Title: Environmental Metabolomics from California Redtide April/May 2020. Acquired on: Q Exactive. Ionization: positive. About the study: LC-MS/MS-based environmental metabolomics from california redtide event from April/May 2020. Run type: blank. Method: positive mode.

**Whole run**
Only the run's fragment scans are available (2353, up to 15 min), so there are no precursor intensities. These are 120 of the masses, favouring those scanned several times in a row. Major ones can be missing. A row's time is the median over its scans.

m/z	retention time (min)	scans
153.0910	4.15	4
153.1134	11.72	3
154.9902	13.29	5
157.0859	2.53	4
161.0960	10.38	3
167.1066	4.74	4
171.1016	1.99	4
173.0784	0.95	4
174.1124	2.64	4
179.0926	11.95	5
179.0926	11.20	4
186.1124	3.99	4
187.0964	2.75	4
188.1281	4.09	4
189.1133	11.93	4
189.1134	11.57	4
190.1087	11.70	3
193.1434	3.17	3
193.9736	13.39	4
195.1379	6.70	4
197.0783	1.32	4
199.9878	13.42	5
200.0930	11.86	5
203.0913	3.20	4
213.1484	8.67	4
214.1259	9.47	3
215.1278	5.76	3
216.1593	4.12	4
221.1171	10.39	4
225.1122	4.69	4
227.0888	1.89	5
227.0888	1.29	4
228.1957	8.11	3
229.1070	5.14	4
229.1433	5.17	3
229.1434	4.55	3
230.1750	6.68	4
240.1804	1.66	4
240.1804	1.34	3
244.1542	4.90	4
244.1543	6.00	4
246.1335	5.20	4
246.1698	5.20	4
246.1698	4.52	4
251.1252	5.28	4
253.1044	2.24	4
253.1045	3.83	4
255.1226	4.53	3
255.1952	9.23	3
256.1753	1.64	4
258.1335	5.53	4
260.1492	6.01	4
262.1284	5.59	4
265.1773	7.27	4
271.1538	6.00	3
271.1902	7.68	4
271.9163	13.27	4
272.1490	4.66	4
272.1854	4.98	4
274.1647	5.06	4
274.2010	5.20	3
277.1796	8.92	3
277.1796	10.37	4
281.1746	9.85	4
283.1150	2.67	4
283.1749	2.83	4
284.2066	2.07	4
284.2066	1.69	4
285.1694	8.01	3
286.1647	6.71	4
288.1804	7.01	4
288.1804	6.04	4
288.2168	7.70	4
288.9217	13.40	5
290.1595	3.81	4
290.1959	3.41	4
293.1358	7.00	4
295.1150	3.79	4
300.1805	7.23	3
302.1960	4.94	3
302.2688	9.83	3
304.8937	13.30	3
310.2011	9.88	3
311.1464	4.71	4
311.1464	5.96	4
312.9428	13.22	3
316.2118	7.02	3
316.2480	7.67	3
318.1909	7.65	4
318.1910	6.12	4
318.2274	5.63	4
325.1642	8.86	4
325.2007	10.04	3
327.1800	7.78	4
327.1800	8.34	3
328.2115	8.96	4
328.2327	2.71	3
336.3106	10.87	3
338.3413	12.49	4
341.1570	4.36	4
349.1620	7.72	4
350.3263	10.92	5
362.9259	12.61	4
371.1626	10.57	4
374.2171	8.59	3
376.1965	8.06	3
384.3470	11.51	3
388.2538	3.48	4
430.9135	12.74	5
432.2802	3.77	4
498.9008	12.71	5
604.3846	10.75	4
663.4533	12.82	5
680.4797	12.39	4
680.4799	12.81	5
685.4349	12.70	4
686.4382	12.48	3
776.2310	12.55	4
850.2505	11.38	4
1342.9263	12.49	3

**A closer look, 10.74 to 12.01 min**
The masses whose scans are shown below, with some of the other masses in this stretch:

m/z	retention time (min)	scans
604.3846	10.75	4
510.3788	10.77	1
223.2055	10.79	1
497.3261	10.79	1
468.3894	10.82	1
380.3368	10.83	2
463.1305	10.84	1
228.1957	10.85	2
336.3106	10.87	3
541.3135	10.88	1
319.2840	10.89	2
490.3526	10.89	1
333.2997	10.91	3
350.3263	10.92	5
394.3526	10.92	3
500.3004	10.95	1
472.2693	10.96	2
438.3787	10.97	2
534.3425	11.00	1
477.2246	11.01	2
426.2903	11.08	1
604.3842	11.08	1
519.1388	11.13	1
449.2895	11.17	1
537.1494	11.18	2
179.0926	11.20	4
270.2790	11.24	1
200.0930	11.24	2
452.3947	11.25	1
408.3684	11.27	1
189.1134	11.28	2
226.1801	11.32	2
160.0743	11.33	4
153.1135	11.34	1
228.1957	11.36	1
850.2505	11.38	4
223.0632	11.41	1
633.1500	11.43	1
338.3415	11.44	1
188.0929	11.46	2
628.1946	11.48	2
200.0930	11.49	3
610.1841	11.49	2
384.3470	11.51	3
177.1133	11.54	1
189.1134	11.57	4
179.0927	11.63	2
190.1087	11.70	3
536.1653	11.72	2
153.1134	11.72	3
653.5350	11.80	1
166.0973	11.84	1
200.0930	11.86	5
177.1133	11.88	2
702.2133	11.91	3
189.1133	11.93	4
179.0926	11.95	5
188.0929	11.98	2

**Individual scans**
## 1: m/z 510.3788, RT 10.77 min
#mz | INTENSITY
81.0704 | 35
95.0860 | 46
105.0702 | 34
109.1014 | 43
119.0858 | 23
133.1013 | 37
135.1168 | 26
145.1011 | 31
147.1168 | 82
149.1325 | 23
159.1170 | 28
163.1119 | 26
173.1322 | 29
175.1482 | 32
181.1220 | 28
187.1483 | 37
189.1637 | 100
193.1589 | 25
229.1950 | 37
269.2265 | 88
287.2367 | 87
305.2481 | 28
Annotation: Composition C29H52NO6+; not identified further. Confidence 0.98.
Peak formulas, by exact mass: 81.0704 = C6H9+ | 95.0860 = C7H11+ | 105.0702 = C8H9+ | 109.1014 = C8H13+ | 119.0858 = C9H11+ | 133.1013 = C10H13+ | 135.1168 = C10H15+ | 145.1011 = C11H13+ | 147.1168 = C11H15+ | 149.1325 = C11H17+ | 159.1170 = C12H15+ | 163.1119 = C11H15O+ | 173.1322 = C13H17+ | 175.1482 = C13H19+ | 181.1220 = C11H17O2+ | 187.1483 = C14H19+ | 189.1637 = C14H21+ | 193.1589 = C13H21O+ | 229.1950 = C17H25+ | 269.2265 = C20H29+ | 305.2481 = C20H33O2+

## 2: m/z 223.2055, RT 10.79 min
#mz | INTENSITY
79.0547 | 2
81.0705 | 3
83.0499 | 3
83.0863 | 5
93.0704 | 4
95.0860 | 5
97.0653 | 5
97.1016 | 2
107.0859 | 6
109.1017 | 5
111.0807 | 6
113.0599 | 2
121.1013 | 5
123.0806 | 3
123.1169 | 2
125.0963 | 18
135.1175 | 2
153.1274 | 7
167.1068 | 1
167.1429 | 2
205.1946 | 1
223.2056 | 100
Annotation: Ion C15H27O+, likely [M+H]+ of C15H26O; structure open. Confidence 0.97.
Peak formulas, by exact mass: 79.0547 = C6H7+ | 81.0705 = C6H9+ | 83.0499 = C5H7O+ | 83.0863 = C6H11+ | 93.0704 = C7H9+ | 95.0860 = C7H11+ | 97.0653 = C6H9O+ | 97.1016 = C7H13+ | 107.0859 = C8H11+ | 109.1017 = C8H13+ | 111.0807 = C7H11O+ | 123.1169 = C9H15+ | 125.0963 = C8H13O+ (loss of C7H14) | 135.1175 = C10H15+ (loss of C5H12O) | 153.1274 = C10H17O+ (loss of C5H10) | 167.1429 = C11H19O+ (loss of C4H8) | 223.2056 = C15H27O+ (precursor)
Candidates for C15H26O [M+H]+, with the chance of each: 3-heptyl-5,5-dimethylcyclohex-2-en-1-one, CCCCCCCC1=CC(=O)CC(C)(C)C1 43% | none of these 57%

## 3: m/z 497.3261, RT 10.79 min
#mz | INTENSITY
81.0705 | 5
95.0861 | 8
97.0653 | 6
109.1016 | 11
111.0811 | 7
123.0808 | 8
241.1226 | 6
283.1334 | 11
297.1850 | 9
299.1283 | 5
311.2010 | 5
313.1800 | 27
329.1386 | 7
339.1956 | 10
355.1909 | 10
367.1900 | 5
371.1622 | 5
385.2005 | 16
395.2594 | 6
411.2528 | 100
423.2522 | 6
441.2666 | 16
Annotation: Composition C31H45O5+; not identified further. Confidence 0.94.
Peak formulas, by exact mass: 81.0705 = C6H9+ | 95.0861 = C7H11+ | 97.0653 = C6H9O+ | 109.1016 = C8H13+ | 111.0811 = C7H11O+ | 241.1226 = C16H17O2+ | 283.1334 = C18H19O3+ | 297.1850 = C20H25O2+ | 299.1283 = C18H19O4+ | 311.2010 = C21H27O2+ | 313.1800 = C20H25O3+ | 329.1386 = C19H21O5+ | 339.1956 = C22H27O3+ | 355.1909 = C22H27O4+ | 395.2594 = C26H35O3+ | 411.2528 = C26H35O4+ (loss of C5H10O) | 441.2666 = C27H37O5+ (loss of C4H8)

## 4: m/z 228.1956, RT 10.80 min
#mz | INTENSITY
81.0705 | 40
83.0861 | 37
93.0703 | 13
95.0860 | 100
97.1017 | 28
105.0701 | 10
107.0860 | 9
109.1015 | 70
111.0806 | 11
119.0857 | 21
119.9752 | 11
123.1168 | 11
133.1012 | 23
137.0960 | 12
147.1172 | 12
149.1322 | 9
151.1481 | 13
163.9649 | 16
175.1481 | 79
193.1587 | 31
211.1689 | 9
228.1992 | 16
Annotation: Composition C13H26NO2+; not identified further. Confidence 1.00. Likely class: Fatty Acyls.
Peak formulas, by exact mass: 81.0705 = C6H9+ | 83.0861 = C6H11+ | 93.0703 = C7H9+ | 95.0860 = C7H11+ | 97.1017 = C7H13+ | 105.0701 = C8H9+ | 107.0860 = C8H11+ | 109.1015 = C8H13+ | 111.0806 = C7H11O+ | 119.0857 = C9H11+ | 123.1168 = C9H15+ | 133.1012 = C10H13+ | 147.1172 = C11H15+ | 149.1322 = C11H17+ | 151.1481 = C11H19+ (loss of C2H7NO2) | 175.1481 = C13H19+ (loss of 2 H2O + NH3) | 193.1587 = C13H21O+ (loss of H2O + NH3) | 228.1992 = C13H26NO2+ (precursor)

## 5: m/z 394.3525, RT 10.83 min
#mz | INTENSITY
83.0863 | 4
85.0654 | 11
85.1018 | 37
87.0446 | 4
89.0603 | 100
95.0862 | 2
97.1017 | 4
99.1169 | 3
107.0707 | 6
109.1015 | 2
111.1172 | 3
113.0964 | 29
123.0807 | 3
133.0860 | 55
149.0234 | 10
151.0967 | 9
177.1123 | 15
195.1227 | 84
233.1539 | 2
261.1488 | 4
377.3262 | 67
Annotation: Ion C21H48NO5+, likely [M+NH4]+ of C21H44O5; structure open. Confidence 0.97. Likely class: Organooxygen compounds.
Peak formulas, by exact mass: 85.0654 = C5H9O+ | 85.1018 = C6H13+ | 87.0446 = C4H7O2+ | 107.0707 = C4H11O3+ | 113.0964 = C7H13O+ | 151.0967 = C6H15O4+ | 195.1227 = C8H19O5+ | 377.3262 = C21H45O5+ (loss of NH3)
Candidates for C21H44O5 [M+NH4]+, with the chance of each: 2-[2-[2-(2-tridecoxyethoxy)ethoxy]ethoxy]ethanol, CCCCCCCCCCCCCOCCOCCOCCOCCO 39% | 2-[2-[2-[2-(11-methyldodecoxy)ethoxy]ethoxy]ethoxy]ethanol, CC(C)CCCCCCCCCCOCCOCCOCCOCCO 11% | CCCCCCCCCC(C)CCOCCOCCOCCOCCO (in silico) 3% | none of these 47%

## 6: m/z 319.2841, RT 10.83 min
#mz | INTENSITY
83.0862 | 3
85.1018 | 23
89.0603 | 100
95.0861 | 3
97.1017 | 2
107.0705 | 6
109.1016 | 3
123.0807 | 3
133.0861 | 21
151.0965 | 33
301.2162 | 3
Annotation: C18H38O4, [M+H]+: Triethylene Glycol Monododecyl Ether or an isomer (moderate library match). CCCCCCCCCCCCOCCOCCOCCO Chain, branch and double-bond positions are not determined.
Peak formulas, by exact mass: 85.1018 = C6H13+ | 97.1017 = C7H13+ | 107.0705 = C4H11O3+ | 151.0965 = C6H15O4+

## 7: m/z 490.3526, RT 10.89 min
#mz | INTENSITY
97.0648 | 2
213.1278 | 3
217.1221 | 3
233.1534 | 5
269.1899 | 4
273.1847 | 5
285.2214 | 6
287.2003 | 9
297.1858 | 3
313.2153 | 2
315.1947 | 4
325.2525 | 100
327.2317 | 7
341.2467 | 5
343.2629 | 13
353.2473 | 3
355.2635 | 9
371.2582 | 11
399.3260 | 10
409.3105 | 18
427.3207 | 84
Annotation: Composition C29H48NO5+; not identified further. Confidence 0.93.
Peak formulas, by exact mass: 233.1534 = C15H21O2+ | 269.1899 = C19H25O+ | 285.2214 = C20H29O+ | 325.2525 = C23H33O+ | 327.2317 = C22H31O2+ | 355.2635 = C24H35O2+ | 371.2582 = C24H35O3+ | 399.3260 = C27H43O2+ (loss of C2H5NO3) | 409.3105 = C28H41O2+ | 427.3207 = C28H43O3+ (loss of CH5NO2)

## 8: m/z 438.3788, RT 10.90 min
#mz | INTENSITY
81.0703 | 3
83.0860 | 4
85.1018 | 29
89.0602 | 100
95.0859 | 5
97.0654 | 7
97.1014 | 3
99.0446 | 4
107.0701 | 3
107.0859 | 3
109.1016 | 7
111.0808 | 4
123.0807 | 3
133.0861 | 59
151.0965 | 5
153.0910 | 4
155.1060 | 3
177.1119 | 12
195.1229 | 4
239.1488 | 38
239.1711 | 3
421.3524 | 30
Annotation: Ion C23H52NO6+, likely [M+NH4]+ of C23H48O6; structure open. Confidence 0.96. Likely class: Organooxygen compounds.
Peak formulas, by exact mass: 85.1018 = C6H13+ | 95.0859 = C7H11+ | 97.0654 = C6H9O+ | 109.1016 = C8H13+ | 151.0965 = C6H15O4+ | 153.0910 = C9H13O2+ | 239.1488 = C10H23O6+ | 421.3524 = C23H49O6+ (loss of NH3)

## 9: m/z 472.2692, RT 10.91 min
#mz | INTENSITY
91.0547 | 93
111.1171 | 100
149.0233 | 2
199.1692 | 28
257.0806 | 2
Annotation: Composition C27H38NO6+; not identified further. Confidence 1.00. Likely class: Benzene and substituted derivatives.
Peak formulas, by exact mass: 91.0547 = C7H7+ | 111.1171 = C8H15+ | 199.1692 = C12H23O2+

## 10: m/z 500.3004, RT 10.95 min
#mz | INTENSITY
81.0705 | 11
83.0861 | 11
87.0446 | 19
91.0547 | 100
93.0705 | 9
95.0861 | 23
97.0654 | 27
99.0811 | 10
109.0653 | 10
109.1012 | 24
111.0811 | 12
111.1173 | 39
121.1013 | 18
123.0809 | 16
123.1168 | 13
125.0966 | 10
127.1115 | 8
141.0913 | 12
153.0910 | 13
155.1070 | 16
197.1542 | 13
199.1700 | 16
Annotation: Composition C29H42NO6+; not identified further. Confidence 0.95.
Peak formulas, by exact mass: 81.0705 = C6H9+ | 83.0861 = C6H11+ | 87.0446 = C4H7O2+ | 91.0547 = C7H7+ | 93.0705 = C7H9+ | 95.0861 = C7H11+ | 97.0654 = C6H9O+ | 99.0811 = C6H11O+ | 109.0653 = C7H9O+ | 109.1012 = C8H13+ | 111.0811 = C7H11O+ | 111.1173 = C8H15+ | 123.1168 = C9H15+ | 125.0966 = C8H13O+ | 127.1115 = C8H15O+ | 141.0913 = C8H13O2+ | 153.0910 = C9H13O2+ | 155.1070 = C9H15O2+ | 197.1542 = C12H21O2+ | 199.1700 = C12H23O2+

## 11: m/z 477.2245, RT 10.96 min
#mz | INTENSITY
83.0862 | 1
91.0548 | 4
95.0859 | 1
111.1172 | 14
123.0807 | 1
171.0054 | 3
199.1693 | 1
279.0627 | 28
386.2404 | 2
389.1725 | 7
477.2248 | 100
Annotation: Tentatively CC(C)C(=O)OCC(C)(C)C(OC(=O)c1ccccc1C(=O)OCc1ccccc1)C(C)C or a related isomer (C27H34O6, [M+Na]+). Confidence 0.54. Likely class: Benzene and substituted derivatives.
Peak formulas, by exact mass: 91.0548 = C7H7+ | 111.1172 = C8H15+ | 279.0627 = C15H12NaO4+ | 389.1725 = C23H26NaO4+ (loss of C4H8O2) | 477.2248 = C27H34NaO6+ (precursor)

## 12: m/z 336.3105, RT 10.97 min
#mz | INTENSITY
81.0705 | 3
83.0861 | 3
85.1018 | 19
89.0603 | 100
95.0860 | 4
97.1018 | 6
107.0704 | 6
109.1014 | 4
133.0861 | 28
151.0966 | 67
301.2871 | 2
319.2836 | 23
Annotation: Appears at about the same time as scan 6, and the two masses fit one molecule, C18H38O4, as [M+H]+ there and [M+NH4]+ here. Likely Triethylene Glycol Monododecyl Ether, CCCCCCCCCCCCOCCOCCOCCO or a close isomer (C18H38O4, [M+NH4]+). Confidence 0.72. Likely class: Organooxygen compounds.
Peak formulas, by exact mass: 85.1018 = C6H13+ | 95.0860 = C7H11+ | 97.1018 = C7H13+ | 107.0704 = C4H11O3+ | 151.0966 = C6H15O4+

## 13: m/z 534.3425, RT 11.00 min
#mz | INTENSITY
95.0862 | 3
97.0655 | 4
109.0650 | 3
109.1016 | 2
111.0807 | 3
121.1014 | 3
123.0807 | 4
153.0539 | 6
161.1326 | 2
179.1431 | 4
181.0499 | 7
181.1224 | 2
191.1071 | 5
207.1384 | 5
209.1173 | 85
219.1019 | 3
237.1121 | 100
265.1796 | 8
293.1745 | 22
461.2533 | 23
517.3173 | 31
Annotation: Ion C30H48NO7+, likely [M+NH4]+ of C30H44O7; structure open. Confidence 0.93.
Peak formulas, by exact mass: 179.1431 = C12H19O+ | 181.0499 = C9H9O4+ | 191.1071 = C12H15O2+ | 207.1384 = C13H19O2+ | 209.1173 = C12H17O3+ | 237.1121 = C13H17O4+ | 461.2533 = C26H37O7+ (loss of C4H11N) | 517.3173 = C30H45O7+ (loss of NH3)

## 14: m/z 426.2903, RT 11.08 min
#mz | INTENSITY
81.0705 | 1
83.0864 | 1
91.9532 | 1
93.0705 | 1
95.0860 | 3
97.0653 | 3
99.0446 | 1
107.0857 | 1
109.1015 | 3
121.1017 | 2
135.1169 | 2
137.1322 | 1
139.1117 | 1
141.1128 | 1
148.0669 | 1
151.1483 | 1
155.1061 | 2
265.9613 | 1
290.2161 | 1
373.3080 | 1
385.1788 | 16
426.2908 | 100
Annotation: Small ions: 151.1483 C11H19+, 135.1169 C10H15+, 109.1015 C8H13+, 107.0857 C8H11+, 99.0446 C5H7O2+, 97.0653 C6H9O+, 95.0860 C7H11+, 93.0705 C7H9+, 83.0864 C6H11+, 81.0705 C6H9+. No formula scored well. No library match.

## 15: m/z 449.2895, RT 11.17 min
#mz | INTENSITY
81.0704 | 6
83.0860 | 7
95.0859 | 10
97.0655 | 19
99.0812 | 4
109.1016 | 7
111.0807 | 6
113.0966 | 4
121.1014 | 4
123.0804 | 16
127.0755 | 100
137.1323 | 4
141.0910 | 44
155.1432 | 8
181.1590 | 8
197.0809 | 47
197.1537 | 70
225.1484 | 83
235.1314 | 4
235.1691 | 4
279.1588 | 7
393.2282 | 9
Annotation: Composition C26H41O6+; not identified further. Confidence 0.91.
Peak formulas, by exact mass: 81.0704 = C6H9+ | 83.0860 = C6H11+ | 95.0859 = C7H11+ | 97.0655 = C6H9O+ | 109.1016 = C8H13+ | 111.0807 = C7H11O+ | 113.0966 = C7H13O+ | 127.0755 = C7H11O2+ | 137.1323 = C10H17+ | 141.0910 = C8H13O2+ | 155.1432 = C10H19O+ | 181.1590 = C12H21O+ | 197.0809 = C10H13O4+ | 197.1537 = C12H21O2+ | 225.1484 = C13H21O3+ | 393.2282 = C22H33O6+ (loss of C4H8)

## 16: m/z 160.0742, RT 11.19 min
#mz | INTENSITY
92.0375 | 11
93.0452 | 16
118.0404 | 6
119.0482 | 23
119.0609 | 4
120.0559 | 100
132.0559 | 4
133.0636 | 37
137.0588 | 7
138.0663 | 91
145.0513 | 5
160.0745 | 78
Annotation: Precursor loses HCN to 133.0636. Small ions: 145.0513 C7H5N4+, 120.0559 C6H6N3+, 118.0404 C6H4N3+, 93.0452 C5H5N2+. No formula scored well. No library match.

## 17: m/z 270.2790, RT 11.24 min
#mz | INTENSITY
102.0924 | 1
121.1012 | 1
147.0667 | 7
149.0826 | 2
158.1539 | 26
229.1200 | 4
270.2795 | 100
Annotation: Composition C17H36NO+; not identified further. Confidence 1.00.
Peak formulas, by exact mass: 158.1539 = C9H20NO+ | 270.2795 = C17H36NO+ (precursor)
Candidates for C17H35NO [M+H]+, with the chance of each: N-octylnonanamide, CCCCCCCCNC(=O)CCCCCCCC 21% | none of these 79%

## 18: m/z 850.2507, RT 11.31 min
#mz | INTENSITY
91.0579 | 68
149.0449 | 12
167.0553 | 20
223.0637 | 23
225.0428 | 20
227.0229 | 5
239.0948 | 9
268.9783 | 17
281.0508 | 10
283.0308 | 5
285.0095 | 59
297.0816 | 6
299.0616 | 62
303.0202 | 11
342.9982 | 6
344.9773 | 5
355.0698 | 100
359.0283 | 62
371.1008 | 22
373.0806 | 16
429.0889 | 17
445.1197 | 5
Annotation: Reads as siloxane background ion. Confidence 0.95.

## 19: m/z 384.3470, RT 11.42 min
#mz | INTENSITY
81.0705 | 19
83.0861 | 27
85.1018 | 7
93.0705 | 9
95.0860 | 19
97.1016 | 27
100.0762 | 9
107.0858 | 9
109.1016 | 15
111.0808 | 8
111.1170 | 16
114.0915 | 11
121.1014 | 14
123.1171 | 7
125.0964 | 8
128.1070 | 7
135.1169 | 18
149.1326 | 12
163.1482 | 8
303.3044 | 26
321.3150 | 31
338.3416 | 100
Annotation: Ion C23H46NO3+, likely [M+H]+ of C23H45NO3; structure open. Confidence 0.98.
Peak formulas, by exact mass: 81.0705 = C6H9+ | 83.0861 = C6H11+ | 85.1018 = C6H13+ | 93.0705 = C7H9+ | 95.0860 = C7H11+ | 97.1016 = C7H13+ | 100.0762 = C5H10NO+ | 107.0858 = C8H11+ | 109.1016 = C8H13+ | 111.0808 = C7H11O+ | 111.1170 = C8H15+ | 114.0915 = C6H12NO+ | 123.1171 = C9H15+ | 125.0964 = C8H13O+ | 128.1070 = C7H14NO+ | 135.1169 = C10H15+ | 149.1326 = C11H17+ | 163.1482 = C12H19+ | 338.3416 = C22H44NO+ (loss of CH2O2)
Candidates for C23H45NO3 [M+H]+, with the chance of each: 23-amino-23-oxotricosanoic acid, NC(=O)CCCCCCCCCCCCCCCCCCCCCC(=O)O 14% | none of these 86%

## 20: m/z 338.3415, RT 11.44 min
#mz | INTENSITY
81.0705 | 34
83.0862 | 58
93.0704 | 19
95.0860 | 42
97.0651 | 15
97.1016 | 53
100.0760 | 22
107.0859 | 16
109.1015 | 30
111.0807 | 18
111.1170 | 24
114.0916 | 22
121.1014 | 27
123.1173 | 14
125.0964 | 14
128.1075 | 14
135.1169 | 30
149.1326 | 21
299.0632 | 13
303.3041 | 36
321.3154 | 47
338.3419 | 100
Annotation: Composition C22H44NO+; not identified further. Confidence 1.00. Likely class: Fatty Acyls.
Peak formulas, by exact mass: 81.0705 = C6H9+ | 83.0862 = C6H11+ | 93.0704 = C7H9+ | 95.0860 = C7H11+ | 97.0651 = C6H9O+ | 97.1016 = C7H13+ | 100.0760 = C5H10NO+ | 107.0859 = C8H11+ | 109.1015 = C8H13+ | 111.0807 = C7H11O+ | 111.1170 = C8H15+ | 114.0916 = C6H12NO+ | 123.1173 = C9H15+ | 125.0964 = C8H13O+ | 128.1075 = C7H14NO+ | 135.1169 = C10H15+ | 149.1326 = C11H17+ | 321.3154 = C22H41O+ (loss of NH3) | 338.3419 = C22H44NO+ (precursor)

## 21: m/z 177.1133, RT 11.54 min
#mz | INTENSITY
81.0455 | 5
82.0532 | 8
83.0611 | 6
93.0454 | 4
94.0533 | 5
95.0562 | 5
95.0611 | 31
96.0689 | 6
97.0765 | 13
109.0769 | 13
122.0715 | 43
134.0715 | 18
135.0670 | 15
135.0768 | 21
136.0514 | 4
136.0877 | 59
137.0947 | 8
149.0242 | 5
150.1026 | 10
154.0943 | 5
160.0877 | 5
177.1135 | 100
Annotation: Composition C9H13N4+; not identified further. Confidence 1.00.
Peak formulas, by exact mass: 81.0455 = C4H5N2+ (loss of C5H8N2) | 83.0611 = C4H7N2+ (loss of C5H6N2) | 93.0454 = C5H5N2+ (loss of C4H8N2) | 95.0611 = C5H7N2+ (loss of C4H6N2) | 97.0765 = C5H9N2+ (loss of C4H4N2) | 109.0769 = C6H9N2+ (loss of C3H4N2) | 122.0715 = C6H8N3+ (loss of C3H5N) | 134.0715 = C7H8N3+ (loss of C2H5N) | 135.0670 = C6H7N4+ (loss of C3H6) | 136.0877 = C7H10N3+ (loss of C2H3N) | 150.1026 = C8H12N3+ (loss of HCN) | 160.0877 = C9H10N3+ (loss of NH3) | 177.1135 = C9H13N4+ (precursor)

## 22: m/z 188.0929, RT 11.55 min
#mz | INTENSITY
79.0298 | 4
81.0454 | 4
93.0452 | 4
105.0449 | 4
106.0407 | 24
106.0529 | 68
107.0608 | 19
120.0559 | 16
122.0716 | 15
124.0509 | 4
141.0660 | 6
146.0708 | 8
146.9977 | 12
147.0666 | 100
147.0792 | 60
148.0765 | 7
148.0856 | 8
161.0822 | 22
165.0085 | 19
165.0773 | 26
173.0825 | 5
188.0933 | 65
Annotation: Composition C9H10N5+; not identified further. Confidence 0.98.
Peak formulas, by exact mass: 79.0298 = C4H3N2+ | 105.0449 = C6H5N2+ (loss of C3H5N3) | 106.0407 = C5H4N3+ (loss of C4H6N2) | 106.0529 = C6H6N2+• | 107.0608 = C6H7N2+ (loss of C3H3N3) | 120.0559 = C6H6N3+ (loss of C3H4N2) | 122.0716 = C6H8N3+ (loss of C3H2N2) | 146.0708 = C8H8N3+ (loss of CH2N2) | 147.0666 = C7H7N4+ (loss of C2H3N) | 147.0792 = C8H9N3+• | 161.0822 = C8H9N4+ (loss of HCN) | 188.0933 = C9H10N5+ (precursor)

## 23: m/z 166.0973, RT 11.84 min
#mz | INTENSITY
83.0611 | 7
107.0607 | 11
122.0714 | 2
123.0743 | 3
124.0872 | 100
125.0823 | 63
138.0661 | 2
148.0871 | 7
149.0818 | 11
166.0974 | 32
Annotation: Ion C8H12N3O+, likely [M+H]+ of C8H11N3O; structure open. Confidence 0.88.
Peak formulas, by exact mass: 83.0611 = C4H7N2+ (loss of C4H5NO) | 107.0607 = C6H7N2+ (loss of C2H5NO) | 124.0872 = C6H10N3+ (loss of C2H2O) | 148.0871 = C8H10N3+ (loss of H2O) | 166.0974 = C8H12N3O+ (precursor)
Candidates for C8H11N3O [M+H]+, with the chance of each: N-(2,5-dimethylpyrimidin-4-yl)acetamide, CC(=O)Nc1nc(C)ncc1C (in silico) 9% | CC(=O)Nc1cnc(C)nc1C (in silico) 4% | CC(=O)Nc1nc(C)cnc1C (in silico) 4% | none of these 83%

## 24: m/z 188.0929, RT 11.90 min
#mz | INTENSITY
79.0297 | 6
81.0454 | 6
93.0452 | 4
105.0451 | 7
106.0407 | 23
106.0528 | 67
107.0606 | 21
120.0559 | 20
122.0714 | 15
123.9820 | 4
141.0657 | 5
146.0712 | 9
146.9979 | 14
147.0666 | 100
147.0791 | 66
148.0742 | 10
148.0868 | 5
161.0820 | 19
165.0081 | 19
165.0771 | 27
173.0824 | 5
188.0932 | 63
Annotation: Composition C9H10N5+; not identified further. Confidence 0.98.
Peak formulas, by exact mass: 79.0297 = C4H3N2+ | 81.0454 = C4H5N2+ | 93.0452 = C5H5N2+ (loss of C4H5N3) | 105.0451 = C6H5N2+ (loss of C3H5N3) | 106.0407 = C5H4N3+ (loss of C4H6N2) | 106.0528 = C6H6N2+• | 107.0606 = C6H7N2+ (loss of C3H3N3) | 120.0559 = C6H6N3+ (loss of C3H4N2) | 122.0714 = C6H8N3+ (loss of C3H2N2) | 146.0712 = C8H8N3+ (loss of CH2N2) | 147.0666 = C7H7N4+ (loss of C2H3N) | 147.0791 = C8H9N3+• | 148.0742 = C7H8N4+• | 148.0868 = C8H10N3+ (loss of CN2) | 161.0820 = C8H9N4+ (loss of HCN) | 188.0932 = C9H10N5+ (precursor)

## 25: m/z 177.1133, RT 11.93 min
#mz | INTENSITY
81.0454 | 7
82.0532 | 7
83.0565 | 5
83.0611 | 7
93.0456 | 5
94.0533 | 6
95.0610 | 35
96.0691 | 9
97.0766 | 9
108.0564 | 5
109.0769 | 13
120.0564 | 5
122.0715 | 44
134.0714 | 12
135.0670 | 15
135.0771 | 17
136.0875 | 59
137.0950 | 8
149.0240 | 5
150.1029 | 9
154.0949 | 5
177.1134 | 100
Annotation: Composition C9H13N4+; not identified further. Confidence 1.00.
Peak formulas, by exact mass: 81.0454 = C4H5N2+ (loss of C5H8N2) | 83.0611 = C4H7N2+ (loss of C5H6N2) | 93.0456 = C5H5N2+ (loss of C4H8N2) | 94.0533 = C5H6N2+• | 95.0610 = C5H7N2+ (loss of C4H6N2) | 97.0766 = C5H9N2+ (loss of C4H4N2) | 108.0564 = C5H6N3+ (loss of C4H7N) | 109.0769 = C6H9N2+ (loss of C3H4N2) | 120.0564 = C6H6N3+ (loss of C3H7N) | 122.0715 = C6H8N3+ (loss of C3H5N) | 134.0714 = C7H8N3+ (loss of C2H5N) | 135.0670 = C6H7N4+ (loss of C3H6) | 136.0875 = C7H10N3+ (loss of C2H3N) | 150.1029 = C8H12N3+ (loss of HCN) | 177.1134 = C9H13N4+ (precursor)

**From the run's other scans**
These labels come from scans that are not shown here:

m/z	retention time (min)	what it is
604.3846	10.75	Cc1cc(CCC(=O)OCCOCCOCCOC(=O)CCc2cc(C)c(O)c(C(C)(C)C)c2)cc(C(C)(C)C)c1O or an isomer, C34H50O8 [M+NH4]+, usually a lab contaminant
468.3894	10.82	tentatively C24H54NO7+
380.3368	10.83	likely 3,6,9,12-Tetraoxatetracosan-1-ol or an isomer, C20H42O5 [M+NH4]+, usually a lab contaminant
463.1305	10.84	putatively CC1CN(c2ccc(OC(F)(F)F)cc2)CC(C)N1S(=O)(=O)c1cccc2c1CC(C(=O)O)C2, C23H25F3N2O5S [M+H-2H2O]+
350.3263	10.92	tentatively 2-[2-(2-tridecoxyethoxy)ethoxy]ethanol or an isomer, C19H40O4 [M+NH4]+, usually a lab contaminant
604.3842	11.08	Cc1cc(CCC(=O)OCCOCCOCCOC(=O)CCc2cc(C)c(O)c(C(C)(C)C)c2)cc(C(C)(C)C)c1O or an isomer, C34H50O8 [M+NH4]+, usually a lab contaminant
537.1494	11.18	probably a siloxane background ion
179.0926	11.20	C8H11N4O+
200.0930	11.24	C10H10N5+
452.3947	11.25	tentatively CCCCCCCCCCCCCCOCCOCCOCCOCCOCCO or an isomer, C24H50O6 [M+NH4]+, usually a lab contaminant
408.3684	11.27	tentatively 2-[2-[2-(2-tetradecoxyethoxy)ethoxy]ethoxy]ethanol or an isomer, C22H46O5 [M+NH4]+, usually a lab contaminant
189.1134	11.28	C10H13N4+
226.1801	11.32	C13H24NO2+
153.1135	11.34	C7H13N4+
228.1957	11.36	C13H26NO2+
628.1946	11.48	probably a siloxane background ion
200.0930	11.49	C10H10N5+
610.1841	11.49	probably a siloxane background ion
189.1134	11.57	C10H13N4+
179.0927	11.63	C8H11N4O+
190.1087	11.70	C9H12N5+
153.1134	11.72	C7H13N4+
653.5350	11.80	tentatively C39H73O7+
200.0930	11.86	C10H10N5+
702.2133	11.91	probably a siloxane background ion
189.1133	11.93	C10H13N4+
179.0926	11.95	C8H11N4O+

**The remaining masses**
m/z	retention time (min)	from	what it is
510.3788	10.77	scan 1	C29H52NO6+
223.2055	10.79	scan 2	probably C15H26O [M+H]+
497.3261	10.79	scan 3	C31H45O5+
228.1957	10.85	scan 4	C13H26NO2+
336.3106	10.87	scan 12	likely Triethylene Glycol Monododecyl Ether or an isomer, C18H38O4 [M+NH4]+, usually a lab contaminant
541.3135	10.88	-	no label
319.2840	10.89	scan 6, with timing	probably [M+H]+ of the molecule that gives 336.3106 (likely Triethylene Glycol Monododecyl Ether or an isomer), usually a lab contaminant
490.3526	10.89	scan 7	C29H48NO5+
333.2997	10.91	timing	probably [M+H]+ of the molecule that gives 350.3263 (tentatively 2-[2-(2-tridecoxyethoxy)ethoxy]ethanol or an isomer), usually a lab contaminant
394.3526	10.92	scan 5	probably C21H44O5 [M+NH4]+
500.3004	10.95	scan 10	C29H42NO6+
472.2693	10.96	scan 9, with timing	probably [M+NH4]+ of the molecule that gives 477.2246 (C27H34O6), usually a lab contaminant
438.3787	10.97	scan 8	probably C23H48O6 [M+NH4]+
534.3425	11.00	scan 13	probably C30H44O7 [M+NH4]+
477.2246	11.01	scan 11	tentatively CC(C)C(=O)OCC(C)(C)C(OC(=O)c1ccccc1C(=O)OCc1ccccc1)C(C)C or an isomer, C27H34O6 [M+Na]+, usually a lab contaminant
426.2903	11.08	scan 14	no label
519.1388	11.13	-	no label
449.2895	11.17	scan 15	C26H41O6+
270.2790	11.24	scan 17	C17H36NO+
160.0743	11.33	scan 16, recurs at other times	no label (perhaps background, or a peak's tail)
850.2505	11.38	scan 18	probably a siloxane background ion
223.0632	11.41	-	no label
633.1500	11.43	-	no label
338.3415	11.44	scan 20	C22H44NO+
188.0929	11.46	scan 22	C9H10N5+
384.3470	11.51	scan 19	probably C23H45NO3 [M+H]+
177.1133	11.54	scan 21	C9H13N4+
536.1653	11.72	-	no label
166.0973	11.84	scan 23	probably C8H11N3O [M+H]+
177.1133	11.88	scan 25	C9H13N4+
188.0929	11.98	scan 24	C9H10N5+

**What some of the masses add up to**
- At 10.87 min, 2 masses probably come from one molecule, likely Triethylene Glycol Monododecyl Ether or an isomer (C18H38O4), usually a lab contaminant: 336.3106 [M+NH4]+ and 319.2840 [M+H]+.
- At 10.92 min, 2 masses probably come from one molecule, tentatively 2-[2-(2-tridecoxyethoxy)ethoxy]ethanol or an isomer (C19H40O4), usually a lab contaminant: 350.3263 [M+NH4]+ and 333.2997 [M+H]+.
- At 11.01 min, 2 masses probably come from one molecule, tentatively CC(C)C(=O)OCC(C)(C)C(OC(=O)c1ccccc1C(=O)OCc1ccccc1)C(C)C or an isomer (C27H34O6), usually a lab contaminant: 477.2246 [M+Na]+ and 472.2693 [M+NH4]+.